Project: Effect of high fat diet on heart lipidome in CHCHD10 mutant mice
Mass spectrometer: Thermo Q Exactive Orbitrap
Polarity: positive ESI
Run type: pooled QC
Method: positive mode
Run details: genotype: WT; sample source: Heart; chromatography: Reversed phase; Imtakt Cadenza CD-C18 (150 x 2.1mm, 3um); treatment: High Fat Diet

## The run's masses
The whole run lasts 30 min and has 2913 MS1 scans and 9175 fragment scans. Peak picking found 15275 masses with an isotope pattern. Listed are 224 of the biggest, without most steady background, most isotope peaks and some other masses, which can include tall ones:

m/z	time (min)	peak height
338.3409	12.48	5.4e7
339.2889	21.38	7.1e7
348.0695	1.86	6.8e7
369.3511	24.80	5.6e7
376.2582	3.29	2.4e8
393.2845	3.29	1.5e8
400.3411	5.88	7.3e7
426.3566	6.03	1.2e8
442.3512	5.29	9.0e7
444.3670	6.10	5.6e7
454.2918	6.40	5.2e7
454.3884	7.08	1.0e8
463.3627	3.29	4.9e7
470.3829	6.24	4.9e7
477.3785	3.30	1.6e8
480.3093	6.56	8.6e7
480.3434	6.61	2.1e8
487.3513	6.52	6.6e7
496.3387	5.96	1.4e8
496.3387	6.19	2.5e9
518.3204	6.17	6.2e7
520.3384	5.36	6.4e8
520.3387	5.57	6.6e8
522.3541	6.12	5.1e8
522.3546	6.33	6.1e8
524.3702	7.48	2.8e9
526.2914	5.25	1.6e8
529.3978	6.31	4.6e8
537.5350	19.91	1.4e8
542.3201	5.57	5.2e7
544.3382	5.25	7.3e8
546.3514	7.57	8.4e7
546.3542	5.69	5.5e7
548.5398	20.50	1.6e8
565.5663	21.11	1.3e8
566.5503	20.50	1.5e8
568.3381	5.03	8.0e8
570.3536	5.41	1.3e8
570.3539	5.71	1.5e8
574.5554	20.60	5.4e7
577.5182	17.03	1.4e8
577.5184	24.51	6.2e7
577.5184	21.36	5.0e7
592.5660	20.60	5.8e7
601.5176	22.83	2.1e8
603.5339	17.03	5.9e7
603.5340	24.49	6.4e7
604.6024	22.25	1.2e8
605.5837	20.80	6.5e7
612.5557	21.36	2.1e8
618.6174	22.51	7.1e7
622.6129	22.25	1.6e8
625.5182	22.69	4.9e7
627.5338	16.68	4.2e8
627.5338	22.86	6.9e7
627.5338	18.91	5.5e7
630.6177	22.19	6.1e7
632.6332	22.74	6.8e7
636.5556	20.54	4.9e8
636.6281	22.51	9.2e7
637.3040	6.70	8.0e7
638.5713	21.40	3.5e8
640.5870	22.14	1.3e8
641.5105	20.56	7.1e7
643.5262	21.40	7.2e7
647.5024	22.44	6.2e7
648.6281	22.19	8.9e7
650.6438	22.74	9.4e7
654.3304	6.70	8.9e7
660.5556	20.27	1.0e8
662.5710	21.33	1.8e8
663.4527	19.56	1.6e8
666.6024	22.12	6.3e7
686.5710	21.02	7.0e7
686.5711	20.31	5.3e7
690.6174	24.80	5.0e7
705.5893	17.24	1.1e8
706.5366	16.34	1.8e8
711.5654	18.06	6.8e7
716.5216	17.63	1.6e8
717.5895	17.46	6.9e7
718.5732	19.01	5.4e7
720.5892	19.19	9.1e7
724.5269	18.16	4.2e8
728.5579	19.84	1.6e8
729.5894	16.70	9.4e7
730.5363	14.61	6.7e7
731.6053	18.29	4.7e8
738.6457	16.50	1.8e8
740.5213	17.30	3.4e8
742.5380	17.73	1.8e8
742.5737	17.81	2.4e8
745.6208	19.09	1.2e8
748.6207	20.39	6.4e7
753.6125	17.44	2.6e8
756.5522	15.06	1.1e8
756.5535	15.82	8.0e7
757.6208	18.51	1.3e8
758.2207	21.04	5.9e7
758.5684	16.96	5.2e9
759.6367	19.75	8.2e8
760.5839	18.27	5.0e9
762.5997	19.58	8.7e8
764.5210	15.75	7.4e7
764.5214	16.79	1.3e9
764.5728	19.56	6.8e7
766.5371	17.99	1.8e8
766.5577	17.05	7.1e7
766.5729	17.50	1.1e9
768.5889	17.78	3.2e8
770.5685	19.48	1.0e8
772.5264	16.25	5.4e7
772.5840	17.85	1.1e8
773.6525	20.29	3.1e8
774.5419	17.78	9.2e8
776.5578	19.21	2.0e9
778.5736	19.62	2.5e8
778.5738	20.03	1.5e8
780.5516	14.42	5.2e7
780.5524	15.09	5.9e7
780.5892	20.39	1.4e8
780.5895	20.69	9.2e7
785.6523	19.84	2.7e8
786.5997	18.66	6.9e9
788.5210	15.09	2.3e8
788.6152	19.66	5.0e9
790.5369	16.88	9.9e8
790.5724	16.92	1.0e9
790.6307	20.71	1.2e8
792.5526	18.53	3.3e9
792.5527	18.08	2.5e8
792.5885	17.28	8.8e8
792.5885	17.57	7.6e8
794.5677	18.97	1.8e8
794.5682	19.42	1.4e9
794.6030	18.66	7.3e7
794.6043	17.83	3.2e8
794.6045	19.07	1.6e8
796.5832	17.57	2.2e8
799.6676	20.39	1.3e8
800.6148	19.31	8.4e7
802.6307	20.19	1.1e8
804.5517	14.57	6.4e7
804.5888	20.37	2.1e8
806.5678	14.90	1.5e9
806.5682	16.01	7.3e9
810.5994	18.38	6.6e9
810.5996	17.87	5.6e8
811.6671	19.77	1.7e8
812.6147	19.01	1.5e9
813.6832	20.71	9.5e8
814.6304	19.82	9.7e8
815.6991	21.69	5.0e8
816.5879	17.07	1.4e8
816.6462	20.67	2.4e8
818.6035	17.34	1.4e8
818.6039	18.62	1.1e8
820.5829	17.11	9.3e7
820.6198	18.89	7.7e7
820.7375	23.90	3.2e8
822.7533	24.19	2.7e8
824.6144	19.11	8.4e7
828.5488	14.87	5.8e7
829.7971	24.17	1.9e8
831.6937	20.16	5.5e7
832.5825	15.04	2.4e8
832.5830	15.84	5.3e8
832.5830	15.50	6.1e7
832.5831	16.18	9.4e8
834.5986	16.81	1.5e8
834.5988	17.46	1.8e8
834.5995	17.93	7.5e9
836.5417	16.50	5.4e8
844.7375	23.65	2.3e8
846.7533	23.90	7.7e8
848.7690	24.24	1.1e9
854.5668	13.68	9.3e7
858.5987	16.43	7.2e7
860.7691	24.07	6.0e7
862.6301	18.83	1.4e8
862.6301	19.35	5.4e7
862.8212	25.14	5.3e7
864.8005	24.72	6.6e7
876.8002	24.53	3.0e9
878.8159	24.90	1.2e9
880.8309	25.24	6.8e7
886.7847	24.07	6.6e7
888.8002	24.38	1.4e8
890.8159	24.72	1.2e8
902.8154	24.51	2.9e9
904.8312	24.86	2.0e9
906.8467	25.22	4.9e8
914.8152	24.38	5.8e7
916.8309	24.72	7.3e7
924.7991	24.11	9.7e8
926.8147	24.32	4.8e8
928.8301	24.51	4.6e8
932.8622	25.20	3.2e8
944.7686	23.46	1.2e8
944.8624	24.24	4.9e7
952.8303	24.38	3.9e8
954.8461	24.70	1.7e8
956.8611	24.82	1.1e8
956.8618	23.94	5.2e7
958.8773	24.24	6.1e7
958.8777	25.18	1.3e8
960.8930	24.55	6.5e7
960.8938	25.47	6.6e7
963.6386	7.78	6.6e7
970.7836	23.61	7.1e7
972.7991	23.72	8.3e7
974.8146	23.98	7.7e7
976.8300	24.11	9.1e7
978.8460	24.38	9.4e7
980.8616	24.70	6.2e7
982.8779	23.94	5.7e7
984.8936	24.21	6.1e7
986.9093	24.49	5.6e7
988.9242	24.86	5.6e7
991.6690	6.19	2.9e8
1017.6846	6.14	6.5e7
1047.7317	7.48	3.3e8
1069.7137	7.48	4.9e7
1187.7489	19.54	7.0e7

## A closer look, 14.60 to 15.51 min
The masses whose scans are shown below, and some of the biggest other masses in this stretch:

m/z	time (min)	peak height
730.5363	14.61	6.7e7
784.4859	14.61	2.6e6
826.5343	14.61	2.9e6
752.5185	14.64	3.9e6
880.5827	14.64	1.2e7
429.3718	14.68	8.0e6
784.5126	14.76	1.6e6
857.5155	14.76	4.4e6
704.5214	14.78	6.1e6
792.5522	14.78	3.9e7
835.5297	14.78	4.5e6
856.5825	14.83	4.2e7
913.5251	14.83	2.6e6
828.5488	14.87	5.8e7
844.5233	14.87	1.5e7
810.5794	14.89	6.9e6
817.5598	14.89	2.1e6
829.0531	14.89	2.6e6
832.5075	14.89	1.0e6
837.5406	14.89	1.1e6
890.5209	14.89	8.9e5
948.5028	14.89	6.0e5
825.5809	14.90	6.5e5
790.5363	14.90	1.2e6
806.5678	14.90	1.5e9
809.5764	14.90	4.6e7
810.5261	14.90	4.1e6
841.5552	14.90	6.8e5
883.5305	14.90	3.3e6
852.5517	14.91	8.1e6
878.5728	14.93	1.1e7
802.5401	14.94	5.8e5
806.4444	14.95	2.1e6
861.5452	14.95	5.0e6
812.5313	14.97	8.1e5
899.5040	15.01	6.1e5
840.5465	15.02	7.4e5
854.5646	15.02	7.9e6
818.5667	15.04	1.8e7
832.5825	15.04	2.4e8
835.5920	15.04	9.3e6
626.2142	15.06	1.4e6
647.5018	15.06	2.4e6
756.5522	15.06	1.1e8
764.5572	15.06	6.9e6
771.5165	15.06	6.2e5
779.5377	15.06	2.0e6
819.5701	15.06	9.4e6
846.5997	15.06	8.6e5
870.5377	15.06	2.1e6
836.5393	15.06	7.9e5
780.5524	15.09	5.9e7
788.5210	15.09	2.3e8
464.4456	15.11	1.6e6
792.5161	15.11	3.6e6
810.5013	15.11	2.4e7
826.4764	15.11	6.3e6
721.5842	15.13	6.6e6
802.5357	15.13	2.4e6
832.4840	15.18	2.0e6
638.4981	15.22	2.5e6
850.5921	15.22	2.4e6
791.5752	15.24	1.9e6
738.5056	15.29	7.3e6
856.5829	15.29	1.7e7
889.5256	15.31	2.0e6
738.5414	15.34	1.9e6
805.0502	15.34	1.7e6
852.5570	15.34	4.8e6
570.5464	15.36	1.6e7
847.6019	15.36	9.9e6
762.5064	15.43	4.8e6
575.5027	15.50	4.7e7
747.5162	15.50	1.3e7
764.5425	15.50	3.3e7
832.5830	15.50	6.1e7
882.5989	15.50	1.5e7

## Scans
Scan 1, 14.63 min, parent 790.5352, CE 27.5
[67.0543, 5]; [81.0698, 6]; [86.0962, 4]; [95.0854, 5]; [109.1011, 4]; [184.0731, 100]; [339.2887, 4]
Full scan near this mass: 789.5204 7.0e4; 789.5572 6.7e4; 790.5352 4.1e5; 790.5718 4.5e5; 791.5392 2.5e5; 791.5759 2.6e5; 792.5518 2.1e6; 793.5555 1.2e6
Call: Ion formula probably C45H77NO8P+.
Peak formulas, by exact mass: 95.0854: C7H11+; 86.0962: C5H12N+; 81.0698: C6H9+; 67.0543: C5H7+

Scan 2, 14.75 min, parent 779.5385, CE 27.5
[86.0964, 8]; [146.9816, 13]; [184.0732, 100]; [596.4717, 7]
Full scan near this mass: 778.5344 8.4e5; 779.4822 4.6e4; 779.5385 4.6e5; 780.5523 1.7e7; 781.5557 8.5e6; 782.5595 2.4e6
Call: The ion is C42H78NNaO8P+. The selected precursor is its M+1 isotope peak.

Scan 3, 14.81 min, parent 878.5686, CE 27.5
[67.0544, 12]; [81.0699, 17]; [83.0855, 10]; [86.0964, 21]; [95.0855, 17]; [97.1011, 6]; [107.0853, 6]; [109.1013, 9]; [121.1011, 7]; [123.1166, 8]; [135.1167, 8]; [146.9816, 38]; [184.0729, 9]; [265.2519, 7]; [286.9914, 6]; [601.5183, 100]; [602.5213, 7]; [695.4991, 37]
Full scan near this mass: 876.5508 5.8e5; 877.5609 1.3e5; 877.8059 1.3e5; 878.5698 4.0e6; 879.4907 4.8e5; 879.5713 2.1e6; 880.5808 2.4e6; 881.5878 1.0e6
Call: Likely the lipid PC 42:9 (C50H82NO8P, [M+Na]+). This ion alone may not settle the call.
Peak formulas, by exact mass: 286.9914: C8H9NaO8P+; 265.2519: C18H33O+; 146.9816: C2H5NaO4P+; 135.1167: C10H15+; 123.1166: C9H15+; 121.1011: C9H13+; 109.1013: C8H13+; 107.0853: C8H11+; 97.1011: C7H13+; 95.0855: C7H11+; 86.0964: C5H12N+; 83.0855: C6H11+; 81.0699: C6H9+; 67.0544: C5H7+

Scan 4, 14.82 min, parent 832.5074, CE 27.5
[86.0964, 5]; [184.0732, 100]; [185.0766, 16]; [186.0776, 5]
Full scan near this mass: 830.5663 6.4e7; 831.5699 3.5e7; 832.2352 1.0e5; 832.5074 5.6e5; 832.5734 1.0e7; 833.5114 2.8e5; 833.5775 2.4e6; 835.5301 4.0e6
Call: The ion is C44H76NNaO10P+. This ion alone may not settle the call.
Peak formulas, by exact mass: 86.0964: C5H12N+

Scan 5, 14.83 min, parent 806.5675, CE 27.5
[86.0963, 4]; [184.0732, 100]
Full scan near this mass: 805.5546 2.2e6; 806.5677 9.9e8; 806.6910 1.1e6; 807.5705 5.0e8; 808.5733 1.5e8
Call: [M+H]+ of PC 38:6, C46H80NO8P.
Peak formulas, by exact mass: 86.0963: C5H12N+

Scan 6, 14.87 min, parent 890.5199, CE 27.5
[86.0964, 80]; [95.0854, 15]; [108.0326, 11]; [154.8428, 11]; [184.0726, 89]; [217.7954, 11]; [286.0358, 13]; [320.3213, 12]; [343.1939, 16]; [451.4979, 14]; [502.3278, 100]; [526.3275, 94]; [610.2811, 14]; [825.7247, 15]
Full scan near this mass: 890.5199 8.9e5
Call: Small ions: 95.0854 C7H11+, 86.0964 C5H12N+.

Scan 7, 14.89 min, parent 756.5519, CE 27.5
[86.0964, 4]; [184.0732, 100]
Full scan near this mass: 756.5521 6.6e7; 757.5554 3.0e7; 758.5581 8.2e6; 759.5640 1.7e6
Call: Ion C42H79NO8P+, likely [M+H]+ of C42H78NO8P; structure open.

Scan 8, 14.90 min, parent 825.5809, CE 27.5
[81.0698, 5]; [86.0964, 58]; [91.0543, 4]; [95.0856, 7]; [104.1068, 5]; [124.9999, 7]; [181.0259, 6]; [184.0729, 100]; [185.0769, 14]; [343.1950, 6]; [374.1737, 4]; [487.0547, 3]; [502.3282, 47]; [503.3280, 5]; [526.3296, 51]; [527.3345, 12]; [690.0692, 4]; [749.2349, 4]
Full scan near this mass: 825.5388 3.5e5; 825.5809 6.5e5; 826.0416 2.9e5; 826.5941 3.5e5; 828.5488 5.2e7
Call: Small ions: 95.0856 C7H11+, 86.0964 C5H12N+.

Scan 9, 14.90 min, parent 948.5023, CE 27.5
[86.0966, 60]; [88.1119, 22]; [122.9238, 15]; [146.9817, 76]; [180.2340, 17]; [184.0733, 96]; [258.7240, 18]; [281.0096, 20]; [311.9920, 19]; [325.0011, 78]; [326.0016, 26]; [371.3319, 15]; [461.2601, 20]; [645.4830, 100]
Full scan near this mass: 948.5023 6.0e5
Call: Small ions: 88.1119 C5H14N+, 86.0966 C5H12N+.

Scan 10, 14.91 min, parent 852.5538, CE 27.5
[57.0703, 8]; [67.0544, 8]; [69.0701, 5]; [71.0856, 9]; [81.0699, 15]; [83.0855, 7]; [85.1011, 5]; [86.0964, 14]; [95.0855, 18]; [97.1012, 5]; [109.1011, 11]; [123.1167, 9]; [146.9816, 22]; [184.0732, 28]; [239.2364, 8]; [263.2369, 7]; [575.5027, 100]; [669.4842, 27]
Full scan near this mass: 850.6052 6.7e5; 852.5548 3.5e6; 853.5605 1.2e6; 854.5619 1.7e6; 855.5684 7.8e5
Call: The ion is C43H83NO13P+. A better scan would help confirm this.
Peak formulas, by exact mass: 669.4842: C38H70O7P+; 575.5027: C37H67O4+; 263.2369: C18H31O+; 239.2364: C16H31O+; 123.1167: C9H15+; 109.1011: C8H13+; 97.1012: C7H13+; 95.0855: C7H11+; 85.1011: C6H13+; 83.0855: C6H11+; 81.0699: C6H9+; 71.0856: C5H11+; 69.0701: C5H9+; 67.0544: C5H7+; 57.0703: C4H9+

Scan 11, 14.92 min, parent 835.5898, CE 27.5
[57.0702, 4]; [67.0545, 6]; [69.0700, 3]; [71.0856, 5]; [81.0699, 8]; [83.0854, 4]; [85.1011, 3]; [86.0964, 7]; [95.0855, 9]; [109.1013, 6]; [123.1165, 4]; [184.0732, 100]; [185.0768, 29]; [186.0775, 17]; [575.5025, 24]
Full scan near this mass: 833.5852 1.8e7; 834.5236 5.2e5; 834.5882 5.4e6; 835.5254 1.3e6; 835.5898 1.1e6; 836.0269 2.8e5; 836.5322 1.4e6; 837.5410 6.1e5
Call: A weak lead: PC 36:2;O3, C44H84NO11P, [M+H]+. The selected precursor is its M+1 isotope peak. The spectrum may be mixed.

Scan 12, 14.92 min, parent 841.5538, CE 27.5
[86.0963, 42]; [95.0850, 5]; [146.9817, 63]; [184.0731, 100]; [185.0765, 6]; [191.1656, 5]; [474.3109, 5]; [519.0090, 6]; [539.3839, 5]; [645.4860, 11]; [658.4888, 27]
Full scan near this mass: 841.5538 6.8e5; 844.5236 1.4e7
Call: Ion formula probably C47H80NNaO8P+. The selected precursor is its M+1 isotope peak.

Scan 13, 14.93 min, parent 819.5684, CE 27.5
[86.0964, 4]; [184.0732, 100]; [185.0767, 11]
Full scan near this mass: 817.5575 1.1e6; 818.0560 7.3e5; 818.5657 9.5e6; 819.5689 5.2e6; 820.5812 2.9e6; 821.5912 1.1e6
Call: Ion formula probably C47H81NO8P+.

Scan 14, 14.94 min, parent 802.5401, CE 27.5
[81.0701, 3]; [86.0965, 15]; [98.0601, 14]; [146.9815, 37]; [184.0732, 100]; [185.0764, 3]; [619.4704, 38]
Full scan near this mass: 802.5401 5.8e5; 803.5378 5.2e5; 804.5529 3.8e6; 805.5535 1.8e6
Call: Small ions: 98.0601 C5H8NO+, 86.0965 C5H12N+.

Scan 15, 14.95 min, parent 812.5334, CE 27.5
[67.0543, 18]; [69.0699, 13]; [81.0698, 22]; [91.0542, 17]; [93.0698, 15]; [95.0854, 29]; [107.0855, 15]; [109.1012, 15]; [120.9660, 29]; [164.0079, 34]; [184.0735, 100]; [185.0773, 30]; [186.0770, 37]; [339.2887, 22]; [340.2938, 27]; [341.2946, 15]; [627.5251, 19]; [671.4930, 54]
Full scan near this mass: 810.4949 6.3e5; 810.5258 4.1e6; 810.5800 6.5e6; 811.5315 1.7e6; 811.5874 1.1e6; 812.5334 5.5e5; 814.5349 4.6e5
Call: Ion formula probably C44H77NO10P+. The selected precursor is its M+2 isotope peak.

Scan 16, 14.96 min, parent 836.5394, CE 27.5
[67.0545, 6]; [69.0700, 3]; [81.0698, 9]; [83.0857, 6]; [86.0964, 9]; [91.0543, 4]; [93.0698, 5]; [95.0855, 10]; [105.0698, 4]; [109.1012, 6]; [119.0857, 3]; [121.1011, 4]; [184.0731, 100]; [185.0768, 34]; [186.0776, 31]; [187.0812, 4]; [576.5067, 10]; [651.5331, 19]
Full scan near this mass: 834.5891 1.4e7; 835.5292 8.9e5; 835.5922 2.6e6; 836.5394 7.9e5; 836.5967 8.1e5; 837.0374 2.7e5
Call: Small ions: 109.1012 C8H13+, 95.0855 C7H11+, 86.0964 C5H12N+, 83.0857 C6H11+, 81.0698 C6H9+, 67.0545 C5H7+. The spectrum may be mixed.

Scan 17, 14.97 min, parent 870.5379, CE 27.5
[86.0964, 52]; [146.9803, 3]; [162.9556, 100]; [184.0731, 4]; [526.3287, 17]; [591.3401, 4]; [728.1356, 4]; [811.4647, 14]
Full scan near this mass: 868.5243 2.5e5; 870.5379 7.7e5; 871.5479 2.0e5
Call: A weak lead: PC 40:7, C48H82NO8P, [M+K]+. This ion alone may not settle the call.
Peak formulas, by exact mass: 811.4647: C45H73KO8P+ (loss of C3H9N); 591.3401: C28H57KO8P+; 162.9556: C2H5KO4P+; 86.0964: C5H12N+

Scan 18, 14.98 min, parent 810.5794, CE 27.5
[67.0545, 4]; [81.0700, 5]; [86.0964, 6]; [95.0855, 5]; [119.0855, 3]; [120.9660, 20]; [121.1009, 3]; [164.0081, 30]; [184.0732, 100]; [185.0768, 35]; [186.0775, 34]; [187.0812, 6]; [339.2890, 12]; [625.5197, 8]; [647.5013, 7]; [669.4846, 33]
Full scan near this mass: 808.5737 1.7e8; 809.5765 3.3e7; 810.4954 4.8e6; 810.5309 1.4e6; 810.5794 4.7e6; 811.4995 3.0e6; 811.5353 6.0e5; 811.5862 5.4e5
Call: Small ions: 95.0855 C7H11+, 86.0964 C5H12N+, 81.0700 C6H9+. The spectrum may be mixed.

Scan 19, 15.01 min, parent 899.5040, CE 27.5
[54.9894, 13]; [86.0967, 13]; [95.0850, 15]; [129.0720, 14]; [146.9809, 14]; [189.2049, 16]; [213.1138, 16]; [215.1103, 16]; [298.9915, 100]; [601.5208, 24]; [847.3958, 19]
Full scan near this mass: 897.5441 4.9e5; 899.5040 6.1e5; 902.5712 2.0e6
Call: Small ions: 95.0850 C7H11+, 86.0967 C5H12N+.

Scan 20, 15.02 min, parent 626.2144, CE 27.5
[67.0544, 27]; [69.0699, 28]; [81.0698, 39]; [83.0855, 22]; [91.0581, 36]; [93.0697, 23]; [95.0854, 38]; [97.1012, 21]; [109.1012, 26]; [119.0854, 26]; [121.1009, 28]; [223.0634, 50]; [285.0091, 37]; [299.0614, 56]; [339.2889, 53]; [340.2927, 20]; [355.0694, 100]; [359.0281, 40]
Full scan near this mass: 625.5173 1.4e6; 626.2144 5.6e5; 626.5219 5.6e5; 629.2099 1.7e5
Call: Likely siloxane background ion. A better scan would help confirm this. The spectrum may be mixed.

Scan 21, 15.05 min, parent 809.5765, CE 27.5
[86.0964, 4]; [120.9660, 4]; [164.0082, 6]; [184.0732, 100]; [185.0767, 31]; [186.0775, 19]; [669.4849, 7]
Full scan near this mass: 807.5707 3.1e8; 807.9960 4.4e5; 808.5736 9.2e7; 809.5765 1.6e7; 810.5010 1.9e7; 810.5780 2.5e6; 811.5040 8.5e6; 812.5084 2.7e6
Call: Ion formula probably C45H82N2O8P+. This ion alone may not settle the call.
Peak formulas, by exact mass: 669.4849: C38H70O7P+; 86.0964: C5H12N+

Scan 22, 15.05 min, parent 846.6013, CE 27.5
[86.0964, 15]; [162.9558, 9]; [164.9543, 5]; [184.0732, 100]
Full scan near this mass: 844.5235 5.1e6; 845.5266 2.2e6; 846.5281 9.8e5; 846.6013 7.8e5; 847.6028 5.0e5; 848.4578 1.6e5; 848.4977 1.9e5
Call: Ion C49H85NO8P+, likely [M+H]+ of C49H84NO8P; structure open. The spectrum may be mixed.
Peak formulas, by exact mass: 86.0964: C5H12N+

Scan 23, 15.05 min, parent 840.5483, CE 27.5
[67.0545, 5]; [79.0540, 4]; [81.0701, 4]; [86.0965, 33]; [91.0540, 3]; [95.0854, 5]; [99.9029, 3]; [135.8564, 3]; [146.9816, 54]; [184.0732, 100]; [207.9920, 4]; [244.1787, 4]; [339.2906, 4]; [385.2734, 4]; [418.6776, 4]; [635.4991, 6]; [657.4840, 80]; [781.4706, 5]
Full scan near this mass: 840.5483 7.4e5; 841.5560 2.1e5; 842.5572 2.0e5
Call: Ion formula probably C47H80NNaO8P+.
Peak formulas, by exact mass: 385.2734: C25H37O3+; 146.9816: C2H5NaO4P+; 95.0854: C7H11+; 86.0965: C5H12N+; 67.0545: C5H7+

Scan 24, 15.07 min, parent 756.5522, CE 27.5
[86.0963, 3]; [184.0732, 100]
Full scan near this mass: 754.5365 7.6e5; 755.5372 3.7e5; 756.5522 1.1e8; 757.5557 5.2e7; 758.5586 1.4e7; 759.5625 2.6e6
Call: Ion C42H79NO8P+, likely [M+H]+ of C42H78NO8P; structure open.

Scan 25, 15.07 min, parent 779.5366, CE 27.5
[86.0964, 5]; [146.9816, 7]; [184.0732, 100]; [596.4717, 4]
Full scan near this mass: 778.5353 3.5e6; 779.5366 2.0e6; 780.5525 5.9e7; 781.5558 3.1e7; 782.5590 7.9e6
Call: The ion is C42H78NNaO8P+. The selected precursor is its M+1 isotope peak.

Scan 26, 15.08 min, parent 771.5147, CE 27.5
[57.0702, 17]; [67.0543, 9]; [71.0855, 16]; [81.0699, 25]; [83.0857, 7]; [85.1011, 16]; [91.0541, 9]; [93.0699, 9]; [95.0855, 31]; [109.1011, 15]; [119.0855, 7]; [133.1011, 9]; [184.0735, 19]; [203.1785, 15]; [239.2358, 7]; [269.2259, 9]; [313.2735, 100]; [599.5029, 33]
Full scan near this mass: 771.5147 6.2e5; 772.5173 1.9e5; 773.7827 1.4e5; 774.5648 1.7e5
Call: Ion C42H76O10P+, likely [M+H]+ of C42H75O10P; structure open.
Peak formulas, by exact mass: 599.5029: C39H67O4+; 313.2735: C19H37O3+; 269.2259: C20H29+; 239.2358: C16H31O+; 203.1785: C15H23+; 133.1011: C10H13+; 119.0855: C9H11+; 109.1011: C8H13+; 95.0855: C7H11+; 93.0699: C7H9+; 91.0541: C7H7+; 85.1011: C6H13+; 83.0857: C6H11+; 81.0699: C6H9+; 71.0855: C5H11+; 67.0543: C5H7+; 57.0702: C4H9+

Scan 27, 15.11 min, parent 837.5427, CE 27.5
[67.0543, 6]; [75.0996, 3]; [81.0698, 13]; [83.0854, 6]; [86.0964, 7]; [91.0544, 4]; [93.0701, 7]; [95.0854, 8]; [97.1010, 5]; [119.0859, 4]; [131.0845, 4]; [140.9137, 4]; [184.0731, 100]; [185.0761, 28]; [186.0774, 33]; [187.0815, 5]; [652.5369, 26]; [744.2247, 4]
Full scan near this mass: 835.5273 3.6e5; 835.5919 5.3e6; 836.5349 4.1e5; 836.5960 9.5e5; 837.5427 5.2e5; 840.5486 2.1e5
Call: Small ions: 95.0854 C7H11+, 93.0701 C7H9+, 86.0964 C5H12N+, 83.0854 C6H11+, 81.0698 C6H9+, 67.0543 C5H7+.

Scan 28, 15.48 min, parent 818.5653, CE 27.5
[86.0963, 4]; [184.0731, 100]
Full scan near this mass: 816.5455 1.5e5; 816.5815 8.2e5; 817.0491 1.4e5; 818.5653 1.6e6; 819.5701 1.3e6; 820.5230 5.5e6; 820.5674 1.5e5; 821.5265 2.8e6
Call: Ion C47H81NO8P+, likely [M+H]+ of C47H80NO8P; structure open.
Peak formulas, by exact mass: 86.0963: C5H12N+

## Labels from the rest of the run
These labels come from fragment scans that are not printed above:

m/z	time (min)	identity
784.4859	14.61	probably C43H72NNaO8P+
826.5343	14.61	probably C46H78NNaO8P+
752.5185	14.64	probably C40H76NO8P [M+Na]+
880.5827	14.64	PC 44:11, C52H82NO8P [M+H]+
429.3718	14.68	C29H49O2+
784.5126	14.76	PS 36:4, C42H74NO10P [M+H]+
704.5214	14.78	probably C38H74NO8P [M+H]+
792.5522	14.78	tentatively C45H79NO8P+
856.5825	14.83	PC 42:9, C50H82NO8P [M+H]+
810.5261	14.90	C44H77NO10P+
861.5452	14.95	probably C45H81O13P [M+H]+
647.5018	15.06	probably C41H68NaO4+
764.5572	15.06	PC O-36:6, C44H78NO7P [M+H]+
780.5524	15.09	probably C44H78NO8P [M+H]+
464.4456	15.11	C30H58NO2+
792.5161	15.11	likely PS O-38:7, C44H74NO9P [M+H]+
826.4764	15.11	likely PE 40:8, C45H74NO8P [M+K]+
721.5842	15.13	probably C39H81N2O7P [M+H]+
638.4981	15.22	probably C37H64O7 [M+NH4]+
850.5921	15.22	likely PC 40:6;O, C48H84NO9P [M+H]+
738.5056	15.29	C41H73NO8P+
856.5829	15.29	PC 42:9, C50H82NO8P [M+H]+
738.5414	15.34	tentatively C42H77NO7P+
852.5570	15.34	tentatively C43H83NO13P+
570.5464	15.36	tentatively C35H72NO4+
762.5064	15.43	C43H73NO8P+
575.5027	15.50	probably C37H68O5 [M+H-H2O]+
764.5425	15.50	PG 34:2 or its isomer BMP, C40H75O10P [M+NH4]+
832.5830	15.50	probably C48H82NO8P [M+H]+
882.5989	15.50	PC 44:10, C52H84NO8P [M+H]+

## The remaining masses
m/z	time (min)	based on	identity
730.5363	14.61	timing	probably [M+H]+ of the molecule that gives 752.5185 (C40H76NO8P)
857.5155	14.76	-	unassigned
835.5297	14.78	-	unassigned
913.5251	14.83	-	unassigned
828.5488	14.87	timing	probably [M+Na]+ of the molecule that gives 806.5678 (PC 38:6)
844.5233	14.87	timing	probably [M+K]+ of the molecule that gives 806.5678 (PC 38:6)
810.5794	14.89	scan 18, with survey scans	probably an isotope peak of 806.5678
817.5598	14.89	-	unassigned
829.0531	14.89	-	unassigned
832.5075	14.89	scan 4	probably C44H76NNaO10P+
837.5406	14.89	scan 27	unassigned
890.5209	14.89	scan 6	unassigned
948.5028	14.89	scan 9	unassigned
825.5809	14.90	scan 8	unassigned
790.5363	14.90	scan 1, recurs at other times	tentatively C45H77NO8P+ (perhaps background, or a peak's tail)
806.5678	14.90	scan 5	PC 38:6, C46H80NO8P [M+H]+
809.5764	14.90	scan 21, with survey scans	probably an isotope peak of 806.5678, and not the ion that its scan alone suggests
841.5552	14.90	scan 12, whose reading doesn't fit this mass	unassigned
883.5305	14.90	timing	probably [M+Na]+ of the molecule that gives 861.5452 (C45H81O13P)
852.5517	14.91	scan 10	probably C43H83NO13P+
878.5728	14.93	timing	probably [M+NH4]+ of the molecule that gives 861.5452 (C45H81O13P)
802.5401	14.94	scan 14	unassigned
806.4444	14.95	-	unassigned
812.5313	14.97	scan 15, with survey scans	probably an isotope peak of 810.5261
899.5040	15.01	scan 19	unassigned
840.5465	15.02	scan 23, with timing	probably [M+Na]+ of the molecule that gives 818.5667 (C47H80NO8P)
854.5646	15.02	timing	probably [M+Na]+ of the molecule that gives 870.5377 (tentatively PC 40:7)
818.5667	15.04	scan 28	probably C47H80NO8P [M+H]+
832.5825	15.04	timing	probably [M+H]+ of the molecule that gives 870.5377 (tentatively PC 40:7)
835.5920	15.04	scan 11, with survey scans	probably an isotope peak of 832.5825
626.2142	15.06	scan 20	probably a siloxane background ion
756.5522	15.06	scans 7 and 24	probably C42H78NO8P [M+H]+
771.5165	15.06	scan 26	probably C42H75O10P [M+H]+
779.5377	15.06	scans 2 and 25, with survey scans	probably an isotope peak of 778.5354
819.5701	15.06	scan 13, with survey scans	probably an isotope peak of 818.5667
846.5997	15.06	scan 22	probably C49H84NO8P [M+H]+ (the spectrum may be mixed)
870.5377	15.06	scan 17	tentatively PC 40:7, C48H82NO8P [M+K]+
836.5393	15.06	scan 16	unassigned
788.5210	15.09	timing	probably [M+H]+ of the molecule that gives 826.4764 (likely PE 40:8)
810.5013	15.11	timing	probably [M+Na]+ of the molecule that gives 826.4764 (likely PE 40:8)
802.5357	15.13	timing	probably [M+Na]+ of the molecule that gives 780.5524 (C44H78NO8P)
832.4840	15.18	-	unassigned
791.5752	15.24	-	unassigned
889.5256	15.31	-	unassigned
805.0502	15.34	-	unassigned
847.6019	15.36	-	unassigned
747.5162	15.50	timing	probably [M+H]+ of the molecule that gives 764.5425 (PG 34:2 or its isomer BMP)

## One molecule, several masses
- At 14.64 min, 2 masses probably come from one molecule, C40H76NO8P: 752.5185 [M+Na]+ and 730.5363 [M+H]+.
- At 14.90 min, 3 masses probably come from one molecule, PC 38:6 (C46H80NO8P): 806.5678 [M+H]+, 828.5488 [M+Na]+ and 844.5233 [M+K]+.
- At 14.95 min, 3 masses probably come from one molecule, C45H81O13P: 861.5452 [M+H]+, 883.5305 [M+Na]+ and 878.5728 [M+NH4]+.
- At 15.04 min, 2 masses probably come from one molecule, C47H80NO8P: 818.5667 [M+H]+ and 840.5465 [M+Na]+.
- At 15.06 min, 3 masses probably come from one molecule, tentatively PC 40:7 (C48H82NO8P): 870.5377 [M+K]+, 832.5825 [M+H]+ and 854.5646 [M+Na]+.
- At 15.09 min, 2 masses probably come from one molecule, C44H78NO8P: 780.5524 [M+H]+ and 802.5357 [M+Na]+.
- At 15.11 min, 3 masses probably come from one molecule, likely PE 40:8 (C45H74NO8P): 826.4764 [M+K]+, 788.5210 [M+H]+ and 810.5013 [M+Na]+.
- At 15.50 min, 2 masses probably come from one molecule, PG 34:2 or its isomer BMP (C40H75O10P): 764.5425 [M+NH4]+ and 747.5162 [M+H]+.